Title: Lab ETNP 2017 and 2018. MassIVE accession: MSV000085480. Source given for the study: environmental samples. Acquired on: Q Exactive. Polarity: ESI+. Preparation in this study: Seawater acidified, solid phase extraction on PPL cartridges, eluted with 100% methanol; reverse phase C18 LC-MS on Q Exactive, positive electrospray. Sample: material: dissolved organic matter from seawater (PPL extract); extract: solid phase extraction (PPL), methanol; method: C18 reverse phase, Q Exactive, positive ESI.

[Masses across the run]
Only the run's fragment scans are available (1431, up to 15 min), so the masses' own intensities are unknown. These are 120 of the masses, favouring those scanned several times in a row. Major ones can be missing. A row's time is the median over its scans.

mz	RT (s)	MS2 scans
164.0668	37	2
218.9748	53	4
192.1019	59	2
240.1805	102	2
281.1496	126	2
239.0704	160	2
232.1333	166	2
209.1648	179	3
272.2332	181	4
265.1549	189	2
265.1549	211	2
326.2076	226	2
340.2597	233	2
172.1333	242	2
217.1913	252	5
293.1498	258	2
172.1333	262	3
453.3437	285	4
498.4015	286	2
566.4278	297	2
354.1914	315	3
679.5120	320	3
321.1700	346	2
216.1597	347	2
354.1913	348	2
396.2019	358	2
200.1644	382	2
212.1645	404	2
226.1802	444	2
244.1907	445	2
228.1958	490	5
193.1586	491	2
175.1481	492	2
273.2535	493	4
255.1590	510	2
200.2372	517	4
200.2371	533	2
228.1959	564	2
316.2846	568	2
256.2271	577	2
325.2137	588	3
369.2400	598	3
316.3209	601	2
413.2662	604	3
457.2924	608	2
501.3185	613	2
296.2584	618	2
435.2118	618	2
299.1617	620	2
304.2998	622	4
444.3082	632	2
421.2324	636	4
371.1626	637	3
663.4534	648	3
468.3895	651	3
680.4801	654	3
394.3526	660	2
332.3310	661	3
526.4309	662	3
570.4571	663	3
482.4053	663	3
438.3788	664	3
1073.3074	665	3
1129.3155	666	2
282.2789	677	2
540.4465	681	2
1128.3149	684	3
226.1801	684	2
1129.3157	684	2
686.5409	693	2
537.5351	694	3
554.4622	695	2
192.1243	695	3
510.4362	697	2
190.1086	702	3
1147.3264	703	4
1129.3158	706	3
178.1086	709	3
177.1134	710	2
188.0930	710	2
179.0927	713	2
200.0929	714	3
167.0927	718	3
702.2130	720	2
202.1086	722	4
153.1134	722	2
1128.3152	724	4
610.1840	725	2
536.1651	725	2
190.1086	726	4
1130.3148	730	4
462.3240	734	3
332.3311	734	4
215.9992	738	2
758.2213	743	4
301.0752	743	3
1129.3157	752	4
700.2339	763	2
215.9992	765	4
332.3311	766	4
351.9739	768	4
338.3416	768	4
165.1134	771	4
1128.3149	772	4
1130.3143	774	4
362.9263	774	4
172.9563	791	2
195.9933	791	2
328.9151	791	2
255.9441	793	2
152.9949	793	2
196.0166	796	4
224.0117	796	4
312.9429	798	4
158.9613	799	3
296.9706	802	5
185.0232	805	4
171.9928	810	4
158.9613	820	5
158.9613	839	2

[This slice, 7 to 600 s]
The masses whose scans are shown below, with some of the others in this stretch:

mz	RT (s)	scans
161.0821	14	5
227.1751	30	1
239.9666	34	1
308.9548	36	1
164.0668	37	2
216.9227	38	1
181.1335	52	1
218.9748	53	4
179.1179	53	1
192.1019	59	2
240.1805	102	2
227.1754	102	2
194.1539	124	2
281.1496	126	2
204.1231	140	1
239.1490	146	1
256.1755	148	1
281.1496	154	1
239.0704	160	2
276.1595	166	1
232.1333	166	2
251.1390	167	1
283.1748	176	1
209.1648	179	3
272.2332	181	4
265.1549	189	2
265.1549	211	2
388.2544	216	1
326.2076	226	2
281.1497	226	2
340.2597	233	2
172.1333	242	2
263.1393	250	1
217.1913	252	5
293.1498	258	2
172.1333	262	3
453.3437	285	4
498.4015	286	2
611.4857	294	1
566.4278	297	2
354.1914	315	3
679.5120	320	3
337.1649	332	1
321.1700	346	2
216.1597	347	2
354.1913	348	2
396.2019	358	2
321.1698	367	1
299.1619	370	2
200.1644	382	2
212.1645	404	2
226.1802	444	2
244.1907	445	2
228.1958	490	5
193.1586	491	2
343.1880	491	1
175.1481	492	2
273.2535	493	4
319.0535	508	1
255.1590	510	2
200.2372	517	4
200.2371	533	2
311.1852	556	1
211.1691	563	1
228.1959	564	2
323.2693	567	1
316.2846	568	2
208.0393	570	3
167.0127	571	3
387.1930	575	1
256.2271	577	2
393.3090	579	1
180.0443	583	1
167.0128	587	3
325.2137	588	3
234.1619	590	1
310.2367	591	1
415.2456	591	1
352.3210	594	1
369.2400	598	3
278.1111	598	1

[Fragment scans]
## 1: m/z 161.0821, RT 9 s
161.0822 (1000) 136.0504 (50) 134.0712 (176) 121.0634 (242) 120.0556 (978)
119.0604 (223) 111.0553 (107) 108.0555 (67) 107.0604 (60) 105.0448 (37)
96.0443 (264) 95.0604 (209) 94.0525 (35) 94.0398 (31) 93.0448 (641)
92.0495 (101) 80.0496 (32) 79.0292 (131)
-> The ion is C8H9N4+.

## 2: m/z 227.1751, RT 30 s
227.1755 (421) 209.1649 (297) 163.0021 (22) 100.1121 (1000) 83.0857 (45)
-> Fragment formulas: 209.1649 C12H21N2O+, 100.1121 C6H14N+, 83.0857 C6H11+. The ion is C12H23N2O2+.

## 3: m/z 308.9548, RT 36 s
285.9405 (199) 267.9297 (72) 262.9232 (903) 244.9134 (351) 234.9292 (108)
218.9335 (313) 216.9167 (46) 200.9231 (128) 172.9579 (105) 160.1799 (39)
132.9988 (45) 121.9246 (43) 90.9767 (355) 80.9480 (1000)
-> Reads as inorganic or metal-containing ion.

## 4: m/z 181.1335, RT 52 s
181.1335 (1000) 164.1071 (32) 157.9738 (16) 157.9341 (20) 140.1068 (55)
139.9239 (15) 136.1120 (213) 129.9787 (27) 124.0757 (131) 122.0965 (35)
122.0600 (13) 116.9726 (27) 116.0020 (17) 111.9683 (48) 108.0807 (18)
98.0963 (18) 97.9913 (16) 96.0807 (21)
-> Fragments: 140.1068 C8H14NO+, 136.1120 C9H14N+, 124.0757 C7H10NO+. The ion is C10H17N2O+.

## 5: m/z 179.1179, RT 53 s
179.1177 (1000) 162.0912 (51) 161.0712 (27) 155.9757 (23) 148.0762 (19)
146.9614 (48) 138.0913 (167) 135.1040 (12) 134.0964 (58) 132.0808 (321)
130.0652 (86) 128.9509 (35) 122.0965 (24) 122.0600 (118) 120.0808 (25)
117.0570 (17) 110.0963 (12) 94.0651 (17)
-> Fragment formulas: 138.0913 C8H12NO+, 132.0808 C9H10N+. The ion is C10H15N2O+.

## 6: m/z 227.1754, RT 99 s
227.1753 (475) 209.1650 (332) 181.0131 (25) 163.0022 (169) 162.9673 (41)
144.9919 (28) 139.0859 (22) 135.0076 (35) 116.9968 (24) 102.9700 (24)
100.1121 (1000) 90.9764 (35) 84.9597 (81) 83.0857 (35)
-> Fragment formulas: 209.1650 C12H21N2O+, 100.1121 C6H14N+. C12H23N2O2+; most likely C12H22N2O2 as [M+H]+. No structure assigned.
Structure candidates for C12H22N2O2 [M+H]+, most likely first: 1,8-diazacyclotetradecane-2,7-dione, O=C1CCCCC(=O)NCCCCCCN1, p=0.27; something else, p=0.73

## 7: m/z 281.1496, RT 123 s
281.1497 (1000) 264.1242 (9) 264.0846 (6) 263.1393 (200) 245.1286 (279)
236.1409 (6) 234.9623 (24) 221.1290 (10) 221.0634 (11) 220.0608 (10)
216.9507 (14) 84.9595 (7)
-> Fragments: 263.1393 C14H19N2O3+, 245.1286 C14H17N2O2+. The ion is C14H21N2O4+.
Structure candidates for C14H20N2O4 [M+H]+, most likely first: NCCCC(NC(Cc1ccccc1)C(=O)O)C(=O)O, p=0.16; 2,5-bis(propylamino)terephthalic acid, CCCNc1cc(C(=O)O)c(NCCC)cc1C(=O)O, p=0.09; something else, p=0.75

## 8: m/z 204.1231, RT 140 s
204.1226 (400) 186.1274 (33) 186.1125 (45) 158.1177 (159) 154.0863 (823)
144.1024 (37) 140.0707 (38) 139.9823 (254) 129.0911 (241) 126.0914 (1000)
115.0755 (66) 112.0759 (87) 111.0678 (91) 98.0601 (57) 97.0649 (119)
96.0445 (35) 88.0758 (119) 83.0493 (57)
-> Fragments: 154.0863 C8H12NO2+, 129.0911 C7H13O2+, 126.0914 C7H12NO+. The ion is C9H18NO4+.

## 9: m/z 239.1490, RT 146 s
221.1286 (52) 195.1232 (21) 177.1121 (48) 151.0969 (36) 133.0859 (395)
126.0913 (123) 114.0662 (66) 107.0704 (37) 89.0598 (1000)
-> The ion is C10H23O6+. Likely class: Organooxygen compounds. May be an in-source fragment.

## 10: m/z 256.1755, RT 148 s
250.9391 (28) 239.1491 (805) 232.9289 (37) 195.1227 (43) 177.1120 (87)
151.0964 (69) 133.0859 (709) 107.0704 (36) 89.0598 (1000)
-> Peaks explained: 239.1491 C10H23O6+, 89.0598 C4H9O2+. pentaethylene glycol, OCCOCCOCCOCCOCCO; C10H22O6, [M+NH4]+. No standard was run. Likely class: Organooxygen compounds.
Structure candidates for C10H22O6 [M+NH4]+, most likely first: pentaethylene glycol, OCCOCCOCCOCCOCCO, p=0.91; something else, p=0.09

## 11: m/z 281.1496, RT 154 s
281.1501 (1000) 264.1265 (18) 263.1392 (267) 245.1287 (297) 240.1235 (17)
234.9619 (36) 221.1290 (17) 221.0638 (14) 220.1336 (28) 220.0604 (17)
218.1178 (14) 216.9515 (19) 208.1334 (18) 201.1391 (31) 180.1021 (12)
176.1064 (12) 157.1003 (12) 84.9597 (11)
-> Fragment formulas: 263.1392 C14H19N2O3+, 245.1287 C14H17N2O2+, 240.1235 C12H18NO4+, 220.1336 C13H18NO2+, 208.1334 C12H18NO2+, 201.1391 C13H17N2+. The ion is C14H21N2O4+.
Structure candidates for C14H20N2O4 [M+H]+, most likely first: NCCCC(NC(Cc1ccccc1)C(=O)O)C(=O)O, p=0.15; 2,5-bis(propylamino)terephthalic acid, CCCNc1cc(C(=O)O)c(NCCC)cc1C(=O)O, p=0.09; something else, p=0.76

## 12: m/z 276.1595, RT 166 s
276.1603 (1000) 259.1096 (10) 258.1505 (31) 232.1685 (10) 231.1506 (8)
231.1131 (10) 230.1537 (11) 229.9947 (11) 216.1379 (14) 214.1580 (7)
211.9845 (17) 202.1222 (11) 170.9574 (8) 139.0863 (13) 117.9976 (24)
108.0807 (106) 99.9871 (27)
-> C16H22NO3+; most likely C16H21NO3 as [M+H]+. No structure assigned.
Structure candidates for C16H21NO3 [M+H]+, most likely first: Annotinine, CC1CC23C4CCCN2CC2OC2C13C1CC4OC1=O, p=0.12; Cc1ccc(NC(=O)CC2(CC(=O)O)CCCC2)cc1, p=0.08; Annotine, CC12CC34C5CCCN3CC=CC4(O)C1CC5OC2=O, p=0.04; something else, p=0.76

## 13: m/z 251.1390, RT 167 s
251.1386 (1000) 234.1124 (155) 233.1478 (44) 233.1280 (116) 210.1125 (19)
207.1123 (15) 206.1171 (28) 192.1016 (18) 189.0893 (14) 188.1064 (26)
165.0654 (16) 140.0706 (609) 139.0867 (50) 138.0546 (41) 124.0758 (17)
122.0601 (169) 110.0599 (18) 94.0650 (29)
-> Fragment formulas: 234.1124 C13H16NO3+, 233.1280 C13H17N2O2+, 140.0706 C7H10NO2+, 139.0867 C7H11N2O+, 138.0546 C7H8NO2+, 122.0601 C7H8NO+. C13H19N2O3+; most likely C13H18N2O3 as [M+H]+. No structure assigned.
Structure candidates for C13H18N2O3 [M+H]+, most likely first: Cladosin C (major tautomer), CC(C)=C1NC(=O)C(C(=N)C=CCC(C)O)=C1O, p=0.13; something else, p=0.87

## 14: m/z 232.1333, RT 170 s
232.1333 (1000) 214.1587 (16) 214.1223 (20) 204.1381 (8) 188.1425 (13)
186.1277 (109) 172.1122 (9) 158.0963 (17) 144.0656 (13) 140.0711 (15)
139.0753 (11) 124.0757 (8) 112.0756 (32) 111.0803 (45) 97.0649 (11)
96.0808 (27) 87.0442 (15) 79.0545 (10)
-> Fragments: 186.1277 C13H16N+, 112.0756 C6H10NO+, 111.0803 C7H11O+. The ion is C14H18NO2+.

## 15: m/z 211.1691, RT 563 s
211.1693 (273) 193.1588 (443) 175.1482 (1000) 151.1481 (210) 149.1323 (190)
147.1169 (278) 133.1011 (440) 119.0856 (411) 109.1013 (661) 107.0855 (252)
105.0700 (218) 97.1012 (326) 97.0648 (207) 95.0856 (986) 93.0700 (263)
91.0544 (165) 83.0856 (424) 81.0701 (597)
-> Losses from the precursor: H2O to 193.1588, 2 H2O to 175.1482, C2H4O2 to 151.1481. Fragments: 175.1482 C13H19+, 95.0856 C7H11+. Probably FA 13:1;O, C13H24O3, as [M+H-H2O]+.

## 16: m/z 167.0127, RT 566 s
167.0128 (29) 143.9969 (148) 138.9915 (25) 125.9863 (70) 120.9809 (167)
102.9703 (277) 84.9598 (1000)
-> Reads as inorganic or metal-containing ion.

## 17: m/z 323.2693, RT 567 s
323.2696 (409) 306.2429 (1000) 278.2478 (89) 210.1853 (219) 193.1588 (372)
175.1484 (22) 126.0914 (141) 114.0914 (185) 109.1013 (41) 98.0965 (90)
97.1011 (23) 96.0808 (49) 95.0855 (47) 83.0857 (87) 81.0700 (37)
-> Fragments: 306.2429 C19H32NO2+, 210.1853 C13H24NO+, 193.1588 C13H21O+. The ion is C19H35N2O2+.

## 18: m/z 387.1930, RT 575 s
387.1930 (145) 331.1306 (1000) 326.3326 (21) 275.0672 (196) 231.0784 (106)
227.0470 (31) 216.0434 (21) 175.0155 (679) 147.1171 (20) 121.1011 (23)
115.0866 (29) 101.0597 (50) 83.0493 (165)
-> Losses from the precursor: C4H8 to 331.1306. Fragment formulas: 275.0672 C13H11N2O5+, 83.0493 C5H7O+. Ion formula probably C21H27N2O5+.

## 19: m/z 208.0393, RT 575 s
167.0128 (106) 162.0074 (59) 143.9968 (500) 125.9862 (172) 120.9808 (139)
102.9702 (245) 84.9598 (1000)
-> Likely calcium adduct ion: CaC7H10N3O2+.

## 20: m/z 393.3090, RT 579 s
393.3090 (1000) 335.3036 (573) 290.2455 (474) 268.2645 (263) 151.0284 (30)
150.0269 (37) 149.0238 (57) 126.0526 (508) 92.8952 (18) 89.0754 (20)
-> Fragments: 335.3036 C19H40N2NaO+, 290.2455 C17H33NNaO+, 126.0526 C4H9NNaO2+. Likely Myristamidopropyl betaine, CCCCCCCCCCCCCC(=O)NCCC[N+](C)(C)CC(=O)[O-] or a close isomer (C21H42N2O3, [M+Na]+). Likely class: Carboxylic acids and derivatives.

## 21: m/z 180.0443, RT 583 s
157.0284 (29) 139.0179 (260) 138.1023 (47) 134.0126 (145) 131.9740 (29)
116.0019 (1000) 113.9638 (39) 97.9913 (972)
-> Likely calcium adduct ion: CaC6H10N3O+.

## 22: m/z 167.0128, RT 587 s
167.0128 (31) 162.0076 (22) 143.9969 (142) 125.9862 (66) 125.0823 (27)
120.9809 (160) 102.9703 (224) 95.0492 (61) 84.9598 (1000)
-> Reads as inorganic or metal-containing ion.

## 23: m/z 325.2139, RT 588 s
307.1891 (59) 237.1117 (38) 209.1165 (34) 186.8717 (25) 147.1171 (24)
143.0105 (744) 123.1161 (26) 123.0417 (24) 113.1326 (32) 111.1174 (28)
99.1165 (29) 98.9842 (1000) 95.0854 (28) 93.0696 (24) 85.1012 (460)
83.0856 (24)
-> C15H34O5P+; most likely C15H33O5P as [M+H]+. No structure assigned. Likely class: Organic phosphoric acids and derivatives.
Structure candidates for C15H33O5P [M+H]+, most likely first: 2-hydroxyethyl tridecyl hydrogen phosphate, CCCCCCCCCCCCCOP(=O)(O)OCCO, p=0.18; 2-tridecoxyethyl dihydrogen phosphate, CCCCCCCCCCCCCOCCOP(=O)(O)O, p=0.06; something else, p=0.76

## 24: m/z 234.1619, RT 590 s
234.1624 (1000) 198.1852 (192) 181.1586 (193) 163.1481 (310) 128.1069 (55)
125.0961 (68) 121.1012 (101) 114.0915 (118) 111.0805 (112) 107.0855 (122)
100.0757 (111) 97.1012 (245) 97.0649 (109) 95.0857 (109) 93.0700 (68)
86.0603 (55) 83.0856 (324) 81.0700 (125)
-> Losses from the precursor: HCl to 198.1852. Assigned product ions: 198.1852 C12H24NO+, 114.0915 C6H12NO+, 107.0855 C8H11+, 97.1012 C7H13+, 83.0856 C6H11+, 81.0700 C6H9+. Tentatively 12-chlorododecanamide, NC(=O)CCCCCCCCCCCCl or a related isomer (C12H24ClNO, [M+H]+).

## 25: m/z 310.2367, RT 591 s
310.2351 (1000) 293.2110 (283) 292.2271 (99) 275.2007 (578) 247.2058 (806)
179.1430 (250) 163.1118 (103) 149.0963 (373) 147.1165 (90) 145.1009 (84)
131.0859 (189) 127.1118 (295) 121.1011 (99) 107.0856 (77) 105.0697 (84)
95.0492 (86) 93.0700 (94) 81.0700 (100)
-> Losses from the precursor: NH3 to 293.2110, H2O to 292.2271, H2O + NH3 to 275.2007. Ranked ion formulas (unconfirmed): C18H32NO3+, score 0.90. Assuming C18H32NO3+: assigned product ions: 275.2007 C18H27O2+, 247.2058 C17H27O+, 149.0963 C10H13O+.

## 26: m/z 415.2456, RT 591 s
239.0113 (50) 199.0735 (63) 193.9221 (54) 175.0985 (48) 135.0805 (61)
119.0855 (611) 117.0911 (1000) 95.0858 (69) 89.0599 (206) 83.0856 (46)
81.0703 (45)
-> C18H40O8P+; most likely C18H39O8P as [M+H]+. No structure assigned. Likely class: Organic phosphoric acids and derivatives. This ion alone may not settle the call.

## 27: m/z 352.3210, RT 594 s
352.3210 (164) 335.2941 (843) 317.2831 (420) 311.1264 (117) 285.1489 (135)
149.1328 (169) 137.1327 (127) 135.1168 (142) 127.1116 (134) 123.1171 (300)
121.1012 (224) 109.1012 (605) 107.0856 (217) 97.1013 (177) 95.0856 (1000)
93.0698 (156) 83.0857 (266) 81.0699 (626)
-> Losses from the precursor: NH3 to 335.2941, H2O + NH3 to 317.2831. Fragment formulas: 335.2941 C22H39O2+, 95.0856 C7H11+. Tentatively the lipid FA 22:3 (C22H38O2, [M+NH4]+).

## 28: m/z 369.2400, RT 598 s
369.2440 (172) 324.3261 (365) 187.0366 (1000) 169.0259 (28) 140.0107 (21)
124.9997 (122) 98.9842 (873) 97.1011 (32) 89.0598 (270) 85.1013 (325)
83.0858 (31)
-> Fragment formulas: 187.0366 C4H12O6P+, 98.9842 H4O4P+, 85.1013 C6H13+. C17H38O6P+; most likely C17H37O6P as [M+H]+. No structure assigned. Likely class: Organic phosphoric acids and derivatives.
Structure candidates for C17H37O6P [M+H]+, most likely first: 2-(2-tridecoxyethoxy)ethyl dihydrogen phosphate, CCCCCCCCCCCCCOCCOCCOP(=O)(O)O, p=0.23; 2-[2-(11-methyldodecoxy)ethoxy]ethyl dihydrogen phosphate, CC(C)CCCCCCCCCCOCCOCCOP(=O)(O)O, p=0.13; something else, p=0.64

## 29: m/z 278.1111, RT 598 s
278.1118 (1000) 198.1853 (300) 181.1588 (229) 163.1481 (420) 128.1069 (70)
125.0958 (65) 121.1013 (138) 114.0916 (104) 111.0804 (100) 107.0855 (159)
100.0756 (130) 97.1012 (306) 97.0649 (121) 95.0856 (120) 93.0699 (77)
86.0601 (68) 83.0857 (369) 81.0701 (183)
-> Fragments: 97.1012 C7H13+, 83.0857 C6H11+. C12H25BrNO+; most likely C12H24BrNO as [M+H]+. No structure assigned.
Structure candidates for C12H24BrNO [M+H]+, most likely first: 12-bromododecanamide, NC(=O)CCCCCCCCCCCBr, p=0.37; something else, p=0.63

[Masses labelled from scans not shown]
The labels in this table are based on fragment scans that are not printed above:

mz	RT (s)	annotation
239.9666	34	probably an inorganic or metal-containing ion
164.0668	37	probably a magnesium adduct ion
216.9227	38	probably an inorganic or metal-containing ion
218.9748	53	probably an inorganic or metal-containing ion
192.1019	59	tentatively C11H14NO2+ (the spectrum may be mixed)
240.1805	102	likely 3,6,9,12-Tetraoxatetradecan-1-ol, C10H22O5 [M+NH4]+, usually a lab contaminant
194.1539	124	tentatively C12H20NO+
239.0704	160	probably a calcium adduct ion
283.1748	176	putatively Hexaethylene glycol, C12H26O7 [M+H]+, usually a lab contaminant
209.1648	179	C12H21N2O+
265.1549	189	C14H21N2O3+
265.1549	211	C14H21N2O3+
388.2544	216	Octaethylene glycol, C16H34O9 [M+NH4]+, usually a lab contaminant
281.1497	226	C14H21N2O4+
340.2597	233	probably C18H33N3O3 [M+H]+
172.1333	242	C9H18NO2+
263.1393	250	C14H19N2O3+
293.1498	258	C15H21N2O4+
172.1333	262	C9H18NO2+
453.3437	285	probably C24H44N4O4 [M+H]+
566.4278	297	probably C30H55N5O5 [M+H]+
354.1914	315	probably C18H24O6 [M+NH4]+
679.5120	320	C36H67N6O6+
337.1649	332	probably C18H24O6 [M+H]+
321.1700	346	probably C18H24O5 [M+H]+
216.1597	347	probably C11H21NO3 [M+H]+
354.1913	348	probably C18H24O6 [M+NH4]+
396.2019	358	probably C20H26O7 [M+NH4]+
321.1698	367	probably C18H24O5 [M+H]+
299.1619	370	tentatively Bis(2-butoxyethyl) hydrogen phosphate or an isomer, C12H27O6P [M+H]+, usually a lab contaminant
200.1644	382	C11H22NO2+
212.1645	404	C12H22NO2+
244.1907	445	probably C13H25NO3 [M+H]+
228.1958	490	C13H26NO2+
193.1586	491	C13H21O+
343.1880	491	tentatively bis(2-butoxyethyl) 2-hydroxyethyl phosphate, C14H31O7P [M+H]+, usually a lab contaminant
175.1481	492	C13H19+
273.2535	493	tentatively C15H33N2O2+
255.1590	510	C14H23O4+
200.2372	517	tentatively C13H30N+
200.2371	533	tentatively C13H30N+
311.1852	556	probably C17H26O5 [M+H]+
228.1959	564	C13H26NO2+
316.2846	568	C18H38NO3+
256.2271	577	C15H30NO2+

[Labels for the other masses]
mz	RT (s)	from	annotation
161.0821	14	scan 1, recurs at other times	C8H9N4+ (perhaps background, or a peak's tail)
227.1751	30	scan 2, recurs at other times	C12H23N2O2+ (perhaps background, or a peak's tail)
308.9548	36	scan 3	probably an inorganic or metal-containing ion
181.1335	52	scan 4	C10H17N2O+
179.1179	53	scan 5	C10H15N2O+
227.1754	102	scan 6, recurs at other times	probably C12H22N2O2 [M+H]+ (perhaps background, or a peak's tail)
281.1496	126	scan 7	C14H21N2O4+
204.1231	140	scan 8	C9H18NO4+
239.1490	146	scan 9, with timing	probably [M+H]+ of the molecule that gives 256.1755 (pentaethylene glycol), usually a lab contaminant
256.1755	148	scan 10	pentaethylene glycol, C10H22O6 [M+NH4]+, usually a lab contaminant
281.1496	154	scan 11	C14H21N2O4+
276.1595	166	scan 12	probably C16H21NO3 [M+H]+
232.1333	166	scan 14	C14H18NO2+
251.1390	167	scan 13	probably C13H18N2O3 [M+H]+
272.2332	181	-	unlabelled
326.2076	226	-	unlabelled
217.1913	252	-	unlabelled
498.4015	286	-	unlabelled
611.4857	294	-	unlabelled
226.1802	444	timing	probably [M+H-H2O]+ of the molecule that gives 244.1907 (C13H25NO3)
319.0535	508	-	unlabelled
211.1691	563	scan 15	likely FA 13:1;O, C13H24O3 [M+H-H2O]+
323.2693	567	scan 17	C19H35N2O2+
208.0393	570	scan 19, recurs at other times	probably a calcium adduct ion (perhaps background, or a peak's tail)
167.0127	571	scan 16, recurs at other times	probably an inorganic or metal-containing ion (perhaps background, or a peak's tail)
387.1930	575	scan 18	tentatively C21H27N2O5+
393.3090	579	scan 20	likely Myristamidopropyl betaine or an isomer, C21H42N2O3 [M+Na]+, usually a lab contaminant
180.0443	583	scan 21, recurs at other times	probably a calcium adduct ion (perhaps background, or a peak's tail)
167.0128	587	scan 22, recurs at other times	probably an inorganic or metal-containing ion (perhaps background, or a peak's tail)
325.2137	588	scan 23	probably C15H33O5P [M+H]+, in a PEG-type series, so probably a contaminant
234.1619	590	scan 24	tentatively 12-chlorododecanamide or an isomer, C12H24ClNO [M+H]+
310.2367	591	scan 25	unlabelled
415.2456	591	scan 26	probably C18H39O8P [M+H]+
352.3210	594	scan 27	tentatively FA 22:3, C22H38O2 [M+NH4]+
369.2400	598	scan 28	probably C17H37O6P [M+H]+, in a PEG-type series, so probably a contaminant
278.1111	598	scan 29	probably C12H24BrNO [M+H]+

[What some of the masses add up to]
- At 148 s, 2 masses probably come from one molecule, pentaethylene glycol (C10H22O6), usually a lab contaminant: 256.1755 [M+NH4]+ and 239.1490 [M+H]+.
- At 445 s, 2 masses probably come from one molecule, C13H25NO3: 244.1907 [M+H]+ and 226.1802 [M+H-H2O]+.